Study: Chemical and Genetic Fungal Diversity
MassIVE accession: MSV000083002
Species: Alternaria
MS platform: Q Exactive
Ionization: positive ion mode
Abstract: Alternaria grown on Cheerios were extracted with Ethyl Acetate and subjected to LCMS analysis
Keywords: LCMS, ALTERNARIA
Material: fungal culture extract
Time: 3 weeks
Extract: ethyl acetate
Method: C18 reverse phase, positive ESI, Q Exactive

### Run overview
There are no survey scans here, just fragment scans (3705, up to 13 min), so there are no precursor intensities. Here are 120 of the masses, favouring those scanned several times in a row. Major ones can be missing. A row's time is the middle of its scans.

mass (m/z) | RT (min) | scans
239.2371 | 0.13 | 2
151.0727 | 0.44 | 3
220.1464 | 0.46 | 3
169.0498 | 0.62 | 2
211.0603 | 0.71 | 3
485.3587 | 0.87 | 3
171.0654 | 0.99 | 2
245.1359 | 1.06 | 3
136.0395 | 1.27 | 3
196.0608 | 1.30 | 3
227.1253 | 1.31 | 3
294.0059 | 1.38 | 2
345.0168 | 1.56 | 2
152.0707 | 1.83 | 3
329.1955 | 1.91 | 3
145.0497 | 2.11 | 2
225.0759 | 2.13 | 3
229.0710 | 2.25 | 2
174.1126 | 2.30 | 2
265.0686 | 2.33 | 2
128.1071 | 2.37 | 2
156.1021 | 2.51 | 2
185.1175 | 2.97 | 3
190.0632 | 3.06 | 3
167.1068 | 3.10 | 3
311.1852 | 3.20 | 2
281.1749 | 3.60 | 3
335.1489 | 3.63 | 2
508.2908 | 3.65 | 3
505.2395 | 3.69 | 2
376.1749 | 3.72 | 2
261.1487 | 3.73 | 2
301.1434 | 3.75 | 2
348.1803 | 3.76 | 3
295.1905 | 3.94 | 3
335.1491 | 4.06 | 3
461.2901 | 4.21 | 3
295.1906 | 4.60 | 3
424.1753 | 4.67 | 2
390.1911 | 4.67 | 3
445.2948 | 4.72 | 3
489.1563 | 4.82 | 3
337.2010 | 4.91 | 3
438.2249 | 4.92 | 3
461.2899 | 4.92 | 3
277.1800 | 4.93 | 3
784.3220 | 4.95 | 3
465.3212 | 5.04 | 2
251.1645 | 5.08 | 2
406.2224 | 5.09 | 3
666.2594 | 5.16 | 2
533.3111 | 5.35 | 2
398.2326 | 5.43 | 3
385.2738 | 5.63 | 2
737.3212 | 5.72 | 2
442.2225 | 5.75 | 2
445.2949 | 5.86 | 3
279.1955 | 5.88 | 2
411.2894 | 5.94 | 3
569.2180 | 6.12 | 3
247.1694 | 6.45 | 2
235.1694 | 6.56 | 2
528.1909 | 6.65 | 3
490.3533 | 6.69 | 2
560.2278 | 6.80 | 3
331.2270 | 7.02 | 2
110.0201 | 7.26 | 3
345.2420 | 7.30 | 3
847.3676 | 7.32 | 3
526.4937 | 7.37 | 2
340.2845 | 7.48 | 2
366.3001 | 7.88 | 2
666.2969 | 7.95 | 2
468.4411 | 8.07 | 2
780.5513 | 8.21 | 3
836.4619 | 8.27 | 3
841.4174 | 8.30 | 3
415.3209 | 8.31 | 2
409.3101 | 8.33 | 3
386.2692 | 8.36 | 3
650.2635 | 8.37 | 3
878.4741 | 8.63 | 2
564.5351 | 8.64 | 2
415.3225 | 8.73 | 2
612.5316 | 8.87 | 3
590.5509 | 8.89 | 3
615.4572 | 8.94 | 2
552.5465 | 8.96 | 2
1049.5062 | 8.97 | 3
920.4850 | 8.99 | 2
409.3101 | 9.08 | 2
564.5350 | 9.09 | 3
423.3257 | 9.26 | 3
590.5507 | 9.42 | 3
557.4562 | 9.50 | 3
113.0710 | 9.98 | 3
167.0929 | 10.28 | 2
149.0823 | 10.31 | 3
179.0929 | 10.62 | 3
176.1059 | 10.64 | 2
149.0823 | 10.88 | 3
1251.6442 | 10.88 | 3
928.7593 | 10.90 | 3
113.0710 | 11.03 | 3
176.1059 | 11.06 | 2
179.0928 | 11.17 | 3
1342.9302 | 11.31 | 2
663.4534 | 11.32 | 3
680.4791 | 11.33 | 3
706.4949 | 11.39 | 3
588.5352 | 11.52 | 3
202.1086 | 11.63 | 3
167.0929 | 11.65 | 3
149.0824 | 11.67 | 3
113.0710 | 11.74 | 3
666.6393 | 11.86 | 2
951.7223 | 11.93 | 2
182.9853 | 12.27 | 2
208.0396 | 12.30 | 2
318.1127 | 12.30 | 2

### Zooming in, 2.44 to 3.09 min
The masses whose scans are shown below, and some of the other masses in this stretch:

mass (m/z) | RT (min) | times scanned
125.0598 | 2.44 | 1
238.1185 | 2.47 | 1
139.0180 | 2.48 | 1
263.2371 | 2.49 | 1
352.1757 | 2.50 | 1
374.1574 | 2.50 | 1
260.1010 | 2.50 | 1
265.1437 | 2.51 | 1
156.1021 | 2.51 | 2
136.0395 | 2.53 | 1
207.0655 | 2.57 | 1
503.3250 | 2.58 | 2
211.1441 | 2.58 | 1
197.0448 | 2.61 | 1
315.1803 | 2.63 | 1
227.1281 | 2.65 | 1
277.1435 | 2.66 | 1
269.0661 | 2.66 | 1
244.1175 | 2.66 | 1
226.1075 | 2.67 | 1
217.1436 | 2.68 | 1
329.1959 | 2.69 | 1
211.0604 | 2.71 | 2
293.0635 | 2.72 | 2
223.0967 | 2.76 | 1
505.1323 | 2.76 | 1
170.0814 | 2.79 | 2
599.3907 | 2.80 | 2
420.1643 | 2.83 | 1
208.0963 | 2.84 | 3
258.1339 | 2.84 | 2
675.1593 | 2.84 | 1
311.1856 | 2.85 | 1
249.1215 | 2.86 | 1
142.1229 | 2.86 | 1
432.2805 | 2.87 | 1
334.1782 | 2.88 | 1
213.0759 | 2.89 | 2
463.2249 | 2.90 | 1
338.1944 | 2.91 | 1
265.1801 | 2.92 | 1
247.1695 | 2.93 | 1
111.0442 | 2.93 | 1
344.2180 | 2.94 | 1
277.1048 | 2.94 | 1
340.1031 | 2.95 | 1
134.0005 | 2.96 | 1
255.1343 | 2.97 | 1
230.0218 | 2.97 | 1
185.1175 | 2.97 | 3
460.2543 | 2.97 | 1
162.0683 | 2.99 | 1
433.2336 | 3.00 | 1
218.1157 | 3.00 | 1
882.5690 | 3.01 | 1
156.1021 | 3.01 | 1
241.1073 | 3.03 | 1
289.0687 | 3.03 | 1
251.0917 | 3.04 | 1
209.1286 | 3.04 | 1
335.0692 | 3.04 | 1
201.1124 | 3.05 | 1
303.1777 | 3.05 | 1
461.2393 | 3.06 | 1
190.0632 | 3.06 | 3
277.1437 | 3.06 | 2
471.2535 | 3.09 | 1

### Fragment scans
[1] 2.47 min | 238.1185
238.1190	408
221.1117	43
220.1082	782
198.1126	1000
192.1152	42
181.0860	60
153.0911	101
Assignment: Precursor loses H2O to 220.1082. Best ion formula, uncertain: C11H16N3O3+. A better scan would help confirm this. (p = 0.76)

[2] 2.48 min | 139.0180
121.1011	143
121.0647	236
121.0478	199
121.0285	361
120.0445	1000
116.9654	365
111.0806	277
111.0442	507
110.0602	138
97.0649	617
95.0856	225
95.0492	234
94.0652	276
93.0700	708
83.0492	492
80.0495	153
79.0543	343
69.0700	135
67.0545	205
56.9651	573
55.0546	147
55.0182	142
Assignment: Low-mass fragments fit 55.0546 C4H7+. No formula scored well. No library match.

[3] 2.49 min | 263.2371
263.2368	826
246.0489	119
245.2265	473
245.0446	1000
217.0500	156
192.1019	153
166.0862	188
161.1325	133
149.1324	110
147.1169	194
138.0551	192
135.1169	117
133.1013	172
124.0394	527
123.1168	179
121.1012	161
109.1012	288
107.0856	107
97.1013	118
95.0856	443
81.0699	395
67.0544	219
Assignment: Precursor loses H2O to 245.2265. Fragments: 245.2265 C18H29+, 95.0856 C7H11+, 81.0699 C6H9+. The ion is C18H31O+. (p = 1.00)

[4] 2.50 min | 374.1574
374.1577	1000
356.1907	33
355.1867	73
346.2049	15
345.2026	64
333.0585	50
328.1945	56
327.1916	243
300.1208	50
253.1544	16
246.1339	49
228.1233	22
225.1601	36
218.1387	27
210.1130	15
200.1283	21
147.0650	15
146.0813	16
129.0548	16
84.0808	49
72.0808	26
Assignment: Best ion formula, uncertain: C18H25NNaO6+. A better scan would help confirm this.

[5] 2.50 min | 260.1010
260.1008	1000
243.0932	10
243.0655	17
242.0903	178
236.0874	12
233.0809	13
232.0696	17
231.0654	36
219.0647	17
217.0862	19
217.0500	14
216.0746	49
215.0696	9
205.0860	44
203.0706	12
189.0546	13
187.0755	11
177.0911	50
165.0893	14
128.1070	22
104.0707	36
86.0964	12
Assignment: Precursor loses H2O to 242.0903. Low-mass fragments fit 128.1070 C7H14NO+, 104.0707 C4H10NO2+, 86.0964 C5H12N+. Candidate ion formulas, none certain: C11H15N3NaO3+, score 0.10; C6H19N3O6P+, score 0.09. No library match.

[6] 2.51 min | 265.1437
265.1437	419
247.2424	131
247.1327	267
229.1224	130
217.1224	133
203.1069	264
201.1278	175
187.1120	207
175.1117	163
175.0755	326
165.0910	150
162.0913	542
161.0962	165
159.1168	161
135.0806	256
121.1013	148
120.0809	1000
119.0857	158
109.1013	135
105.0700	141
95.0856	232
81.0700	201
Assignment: Precursor loses H2O to 247.1327, 2 H2O to 229.1224, CH2O2 + H2O to 201.1278, C6H10O4 to 119.0857. Low-mass fragments fit 159.1168 C12H15+, 135.0806 C9H11O+, 120.0809 C8H10N+, 95.0856 C7H11+, 81.0700 C6H9+. No formula scored well. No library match.

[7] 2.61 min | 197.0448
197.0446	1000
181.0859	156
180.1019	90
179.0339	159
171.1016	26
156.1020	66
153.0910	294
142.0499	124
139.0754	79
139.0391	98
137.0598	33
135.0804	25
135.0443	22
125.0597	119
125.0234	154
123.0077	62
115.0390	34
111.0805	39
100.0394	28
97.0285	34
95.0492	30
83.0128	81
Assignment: Precursor loses H2O to 179.0339. Low-mass fragments fit 139.0391 C7H7O3+, 125.0597 C7H9O2+, 125.0234 C6H5O3+, 97.0285 C5H5O2+, 83.0128 C4H3O2+. No formula scored well. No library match.

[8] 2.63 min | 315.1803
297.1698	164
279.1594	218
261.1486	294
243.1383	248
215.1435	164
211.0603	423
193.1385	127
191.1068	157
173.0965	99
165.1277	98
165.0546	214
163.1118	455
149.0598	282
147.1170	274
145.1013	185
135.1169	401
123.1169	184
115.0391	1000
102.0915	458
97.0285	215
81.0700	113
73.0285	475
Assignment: Assigned ions: 163.1118 C11H15O+, 135.1169 C10H15+, 115.0391 C5H7O3+, 73.0285 C3H5O2+. The ion is C16H27O6+. (p = 0.96)

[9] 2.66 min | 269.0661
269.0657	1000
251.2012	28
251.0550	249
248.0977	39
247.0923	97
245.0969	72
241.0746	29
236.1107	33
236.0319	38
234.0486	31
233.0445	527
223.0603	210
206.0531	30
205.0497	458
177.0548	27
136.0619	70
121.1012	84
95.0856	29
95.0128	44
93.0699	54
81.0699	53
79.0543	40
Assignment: Assigned product ions: 251.0550 C12H11O6+, 233.0445 C12H9O5+, 205.0497 C11H9O4+. Ion C12H13O7+, likely [M+H]+ of C12H12O7; structure open. (p = 0.80)

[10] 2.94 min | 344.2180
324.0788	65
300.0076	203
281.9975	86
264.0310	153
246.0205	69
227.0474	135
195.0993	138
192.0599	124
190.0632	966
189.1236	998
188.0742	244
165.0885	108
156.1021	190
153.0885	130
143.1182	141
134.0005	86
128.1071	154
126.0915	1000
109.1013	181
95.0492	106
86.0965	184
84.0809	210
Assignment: Ion C16H30N3O5+, likely [M+H]+ of C16H29N3O5; structure open. A better scan would help confirm this. (p = 0.93)

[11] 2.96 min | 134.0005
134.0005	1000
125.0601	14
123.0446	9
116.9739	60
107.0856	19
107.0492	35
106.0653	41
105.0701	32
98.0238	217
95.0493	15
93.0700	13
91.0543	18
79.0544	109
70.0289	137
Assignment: Precursor loses NH3 to 116.9739, HCl to 98.0238. Fragments: 98.0238 C4H4NO2+, 70.0289 C3H4NO+. Best ion formula, uncertain: C4H5ClNO2+. May be an in-source fragment. (p = 0.81)

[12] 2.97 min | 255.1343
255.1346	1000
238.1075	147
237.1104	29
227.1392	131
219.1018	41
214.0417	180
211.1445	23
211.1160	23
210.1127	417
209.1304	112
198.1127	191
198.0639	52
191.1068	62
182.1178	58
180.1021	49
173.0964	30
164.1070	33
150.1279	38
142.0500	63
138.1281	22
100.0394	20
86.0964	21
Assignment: Precursor loses NH3 to 238.1075, CO to 227.1392, CH3NO to 210.1127, C2H5NO2 to 180.1021. Fragment formulas: 210.1127 C11H16NO3+, 198.1127 C10H16NO3+. Ion C12H19N2O4+, likely [M+H]+ of C12H18N2O4; structure open. (p = 0.83)

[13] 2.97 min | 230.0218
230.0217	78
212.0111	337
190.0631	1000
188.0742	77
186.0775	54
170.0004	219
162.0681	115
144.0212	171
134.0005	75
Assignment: Precursor loses H2O to 212.0111, C2H4O2 to 170.0004, C3H2O3 to 144.0212. Assigned ions: 212.0111 C9H7ClNO3+, 170.0004 C7H5ClNO2+, 144.0212 C6H7ClNO+, 134.0005 C4H5ClNO2+. Ion C9H9ClNO4+, likely [M+H]+ of C9H8ClNO4; structure open. Some main peaks are unassigned, so the spectrum may be mixed.

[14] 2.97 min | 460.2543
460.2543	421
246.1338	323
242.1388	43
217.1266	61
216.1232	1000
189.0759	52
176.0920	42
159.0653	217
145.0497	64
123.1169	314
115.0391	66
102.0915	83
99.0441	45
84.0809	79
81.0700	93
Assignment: Assigned ions: 246.1338 C11H20NO5+, 216.1232 C10H18NO4+, 159.0653 C7H11O4+, 123.1169 C9H15+. Best ion formula, uncertain: C22H38NO9+. (p = 0.87)

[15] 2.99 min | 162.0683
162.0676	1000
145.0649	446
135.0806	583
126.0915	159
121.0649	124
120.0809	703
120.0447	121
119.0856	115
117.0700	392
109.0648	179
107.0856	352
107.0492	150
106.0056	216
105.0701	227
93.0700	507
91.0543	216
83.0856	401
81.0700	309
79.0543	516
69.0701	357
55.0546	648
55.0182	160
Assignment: Precursor loses HCl to 126.0915, C4H8 to 106.0056. Low-mass fragments fit 117.0700 C9H9+, 93.0700 C7H9+, 83.0856 C6H11+, 79.0543 C6H7+, 55.0546 C4H7+. No formula scored well. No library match.

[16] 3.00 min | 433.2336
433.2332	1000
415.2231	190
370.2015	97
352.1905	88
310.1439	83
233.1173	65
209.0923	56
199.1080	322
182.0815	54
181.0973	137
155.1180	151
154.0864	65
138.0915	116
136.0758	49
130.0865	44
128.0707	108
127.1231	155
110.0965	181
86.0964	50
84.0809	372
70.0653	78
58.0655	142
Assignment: Precursor loses H2O to 415.2231. Candidate ion formulas, none certain: C23H33N2O6+, score 0.94. If right, neutral C23H32N2O6, [M+H]+. Assuming C23H33N2O6+: fragment formulas: 415.2231 C23H31N2O5+, 199.1080 C9H15N2O3+, 155.1180 C8H15N2O+, 127.1231 C7H15N2+, 110.0965 C7H12N+, 84.0809 C5H10N+. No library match.

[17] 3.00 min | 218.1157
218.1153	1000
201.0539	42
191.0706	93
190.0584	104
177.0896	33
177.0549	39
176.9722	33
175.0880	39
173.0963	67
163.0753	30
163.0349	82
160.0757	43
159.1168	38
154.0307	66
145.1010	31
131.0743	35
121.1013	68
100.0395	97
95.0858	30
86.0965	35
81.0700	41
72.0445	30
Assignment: Best ion formula, uncertain: C11H17NNaO2+. This ion alone may not settle the call.

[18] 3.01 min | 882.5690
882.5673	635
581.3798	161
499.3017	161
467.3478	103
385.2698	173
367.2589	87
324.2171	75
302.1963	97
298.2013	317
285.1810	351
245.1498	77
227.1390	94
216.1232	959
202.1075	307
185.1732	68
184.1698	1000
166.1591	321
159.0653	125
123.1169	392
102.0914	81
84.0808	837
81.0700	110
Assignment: Low-mass fragments fit 166.1591 C11H20N+, 159.0653 C7H11O4+, 123.1169 C9H15+, 84.0808 C5H10N+, 81.0700 C6H9+. No formula scored well. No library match.

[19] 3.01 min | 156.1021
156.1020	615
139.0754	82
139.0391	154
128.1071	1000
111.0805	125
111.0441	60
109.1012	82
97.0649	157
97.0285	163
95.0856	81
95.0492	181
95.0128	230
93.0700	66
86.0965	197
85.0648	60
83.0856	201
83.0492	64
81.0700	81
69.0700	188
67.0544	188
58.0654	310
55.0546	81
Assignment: Precursor loses CO to 128.1071, CH3NO to 111.0805, C3H9N to 97.0285. Fragment formulas: 128.1071 C7H14NO+, 86.0965 C5H12N+, 83.0856 C6H11+, 69.0700 C5H9+, 67.0544 C5H7+, 58.0654 C3H8N+. [M+H]+ of C8H13NO2; a weak lead is Bemegride, CCC1(C)CC(=O)NC(=O)C1 or something close to it. (p = 0.57).
Chance of each structure for C8H13NO2 [M+H]+:
  Bemegride, CCC1(C)CC(=O)NC(=O)C1 0.36
  3,3-diethylpyrrolidine-2,5-dione, CCC1(CC)CC(=O)NC1=O 0.05
  not listed 0.59

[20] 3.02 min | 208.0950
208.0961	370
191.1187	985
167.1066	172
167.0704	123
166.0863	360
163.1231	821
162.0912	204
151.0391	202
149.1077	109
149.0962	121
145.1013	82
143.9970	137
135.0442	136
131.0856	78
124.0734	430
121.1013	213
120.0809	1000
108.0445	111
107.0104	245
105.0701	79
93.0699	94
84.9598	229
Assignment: Best ion formula, uncertain: C9H15NNaO3+. This ion alone may not settle the call.

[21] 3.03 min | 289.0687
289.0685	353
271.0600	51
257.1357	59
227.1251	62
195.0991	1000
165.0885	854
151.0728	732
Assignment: Best ion formula, uncertain: C13H14NaO6+. This ion alone may not settle the call.

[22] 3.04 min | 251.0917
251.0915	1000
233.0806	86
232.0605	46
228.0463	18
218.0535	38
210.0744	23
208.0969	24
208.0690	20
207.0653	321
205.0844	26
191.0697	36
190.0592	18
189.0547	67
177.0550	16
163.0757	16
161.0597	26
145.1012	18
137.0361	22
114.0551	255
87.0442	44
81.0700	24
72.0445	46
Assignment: Precursor loses H2O to 233.0806, C2H4O2 to 191.0697. Assigned ions: 233.0806 C13H13O4+, 207.0653 C11H11O4+, 189.0547 C11H9O3+. Best ion formula, uncertain: C13H15O5+. (p = 0.78)

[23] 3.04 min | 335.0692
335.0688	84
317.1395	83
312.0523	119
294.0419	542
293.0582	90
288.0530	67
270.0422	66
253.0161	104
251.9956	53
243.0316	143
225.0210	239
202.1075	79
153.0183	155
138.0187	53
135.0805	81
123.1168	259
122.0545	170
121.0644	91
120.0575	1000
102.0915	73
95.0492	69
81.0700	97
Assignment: Low-mass fragments fit 135.0805 C9H11O+, 123.1168 C9H15+, 121.0644 C8H9O+, 102.0915 C5H12NO+, 81.0700 C6H9+. Candidate ion formulas, none certain: C15H18Cl2N2NaO+, score 0.10. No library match.

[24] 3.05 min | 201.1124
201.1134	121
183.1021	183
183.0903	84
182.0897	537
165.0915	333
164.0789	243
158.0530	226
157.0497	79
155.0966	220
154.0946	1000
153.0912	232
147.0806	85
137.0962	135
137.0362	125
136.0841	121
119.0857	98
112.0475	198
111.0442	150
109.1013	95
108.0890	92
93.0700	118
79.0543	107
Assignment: Precursor loses H2O to 183.1021, 2 H2O to 165.0915, CH2O2 + H2O to 137.0962. The ion is C10H17O4+. A better scan would help confirm this. Some main peaks are unassigned, so the spectrum may be mixed.

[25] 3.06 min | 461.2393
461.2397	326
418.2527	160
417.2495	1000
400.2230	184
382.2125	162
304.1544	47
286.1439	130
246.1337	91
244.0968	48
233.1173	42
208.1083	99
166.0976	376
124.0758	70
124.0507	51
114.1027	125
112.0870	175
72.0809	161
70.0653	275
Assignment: Precursor loses CO2 to 417.2495. Fragments: 417.2495 C22H33N4O4+, 166.0976 C8H12N3O+. Ion C23H33N4O6+, likely [M+H]+ of C23H32N4O6; structure open. (p = 0.82)

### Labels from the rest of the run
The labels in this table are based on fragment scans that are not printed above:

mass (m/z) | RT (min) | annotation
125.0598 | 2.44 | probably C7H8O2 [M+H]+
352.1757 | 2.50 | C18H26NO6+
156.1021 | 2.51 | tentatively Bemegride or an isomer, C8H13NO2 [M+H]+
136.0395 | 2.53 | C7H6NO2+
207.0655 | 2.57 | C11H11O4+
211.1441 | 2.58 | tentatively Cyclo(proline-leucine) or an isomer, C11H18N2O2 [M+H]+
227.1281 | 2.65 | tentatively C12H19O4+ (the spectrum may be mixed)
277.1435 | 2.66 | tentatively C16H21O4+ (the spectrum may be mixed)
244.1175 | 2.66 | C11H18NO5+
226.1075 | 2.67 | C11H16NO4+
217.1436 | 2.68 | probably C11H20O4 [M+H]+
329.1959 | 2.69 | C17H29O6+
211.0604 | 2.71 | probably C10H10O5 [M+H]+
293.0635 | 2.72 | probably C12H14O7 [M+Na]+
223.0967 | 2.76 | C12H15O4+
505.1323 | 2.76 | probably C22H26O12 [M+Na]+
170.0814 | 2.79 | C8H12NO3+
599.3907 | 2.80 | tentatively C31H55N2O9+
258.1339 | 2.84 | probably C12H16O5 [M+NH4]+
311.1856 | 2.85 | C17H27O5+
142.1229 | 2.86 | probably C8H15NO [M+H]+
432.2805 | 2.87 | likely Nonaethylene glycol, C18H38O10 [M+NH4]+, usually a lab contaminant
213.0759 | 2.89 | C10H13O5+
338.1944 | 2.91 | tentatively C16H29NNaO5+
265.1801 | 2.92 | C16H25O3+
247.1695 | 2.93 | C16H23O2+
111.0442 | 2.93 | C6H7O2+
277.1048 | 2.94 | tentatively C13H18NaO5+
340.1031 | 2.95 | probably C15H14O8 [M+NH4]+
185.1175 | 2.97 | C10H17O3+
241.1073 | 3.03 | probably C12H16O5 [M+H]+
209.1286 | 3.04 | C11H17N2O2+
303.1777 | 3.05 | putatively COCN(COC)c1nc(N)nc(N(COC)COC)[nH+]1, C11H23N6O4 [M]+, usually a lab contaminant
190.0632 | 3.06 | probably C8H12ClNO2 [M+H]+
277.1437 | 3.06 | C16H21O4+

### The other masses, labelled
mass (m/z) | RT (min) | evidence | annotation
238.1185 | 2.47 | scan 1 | tentatively C11H16N3O3+
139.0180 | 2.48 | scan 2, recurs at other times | unknown (perhaps background, or a peak's tail)
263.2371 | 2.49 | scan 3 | C18H31O+
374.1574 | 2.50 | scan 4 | tentatively C18H25NNaO6+
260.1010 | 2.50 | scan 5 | unknown
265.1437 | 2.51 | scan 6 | unknown
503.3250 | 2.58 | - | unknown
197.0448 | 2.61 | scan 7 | unknown
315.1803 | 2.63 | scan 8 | C16H27O6+
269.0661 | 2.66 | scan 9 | probably C12H12O7 [M+H]+
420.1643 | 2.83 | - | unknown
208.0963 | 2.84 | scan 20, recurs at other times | tentatively C9H15NNaO3+ (perhaps background, or a peak's tail)
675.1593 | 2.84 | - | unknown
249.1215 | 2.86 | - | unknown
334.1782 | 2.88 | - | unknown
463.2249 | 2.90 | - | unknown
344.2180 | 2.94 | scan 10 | probably C16H29N3O5 [M+H]+
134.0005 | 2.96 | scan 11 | tentatively C4H5ClNO2+
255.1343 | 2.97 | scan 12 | probably C12H18N2O4 [M+H]+
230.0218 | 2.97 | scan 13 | probably C9H8ClNO4 [M+H]+ (the spectrum may be mixed)
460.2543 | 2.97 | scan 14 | tentatively C22H38NO9+
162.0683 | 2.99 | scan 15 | unknown
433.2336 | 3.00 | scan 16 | unknown
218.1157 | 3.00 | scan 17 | tentatively C11H17NNaO2+
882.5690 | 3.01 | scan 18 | unknown
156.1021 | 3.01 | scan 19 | tentatively Bemegride or an isomer, C8H13NO2 [M+H]+
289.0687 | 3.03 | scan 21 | tentatively C13H14NaO6+
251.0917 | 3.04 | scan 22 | tentatively C13H15O5+
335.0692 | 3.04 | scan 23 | unknown
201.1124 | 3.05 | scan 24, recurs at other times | probably C10H17O4+ (the spectrum may be mixed) (perhaps background, or a peak's tail)
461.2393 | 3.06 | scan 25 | probably C23H32N4O6 [M+H]+
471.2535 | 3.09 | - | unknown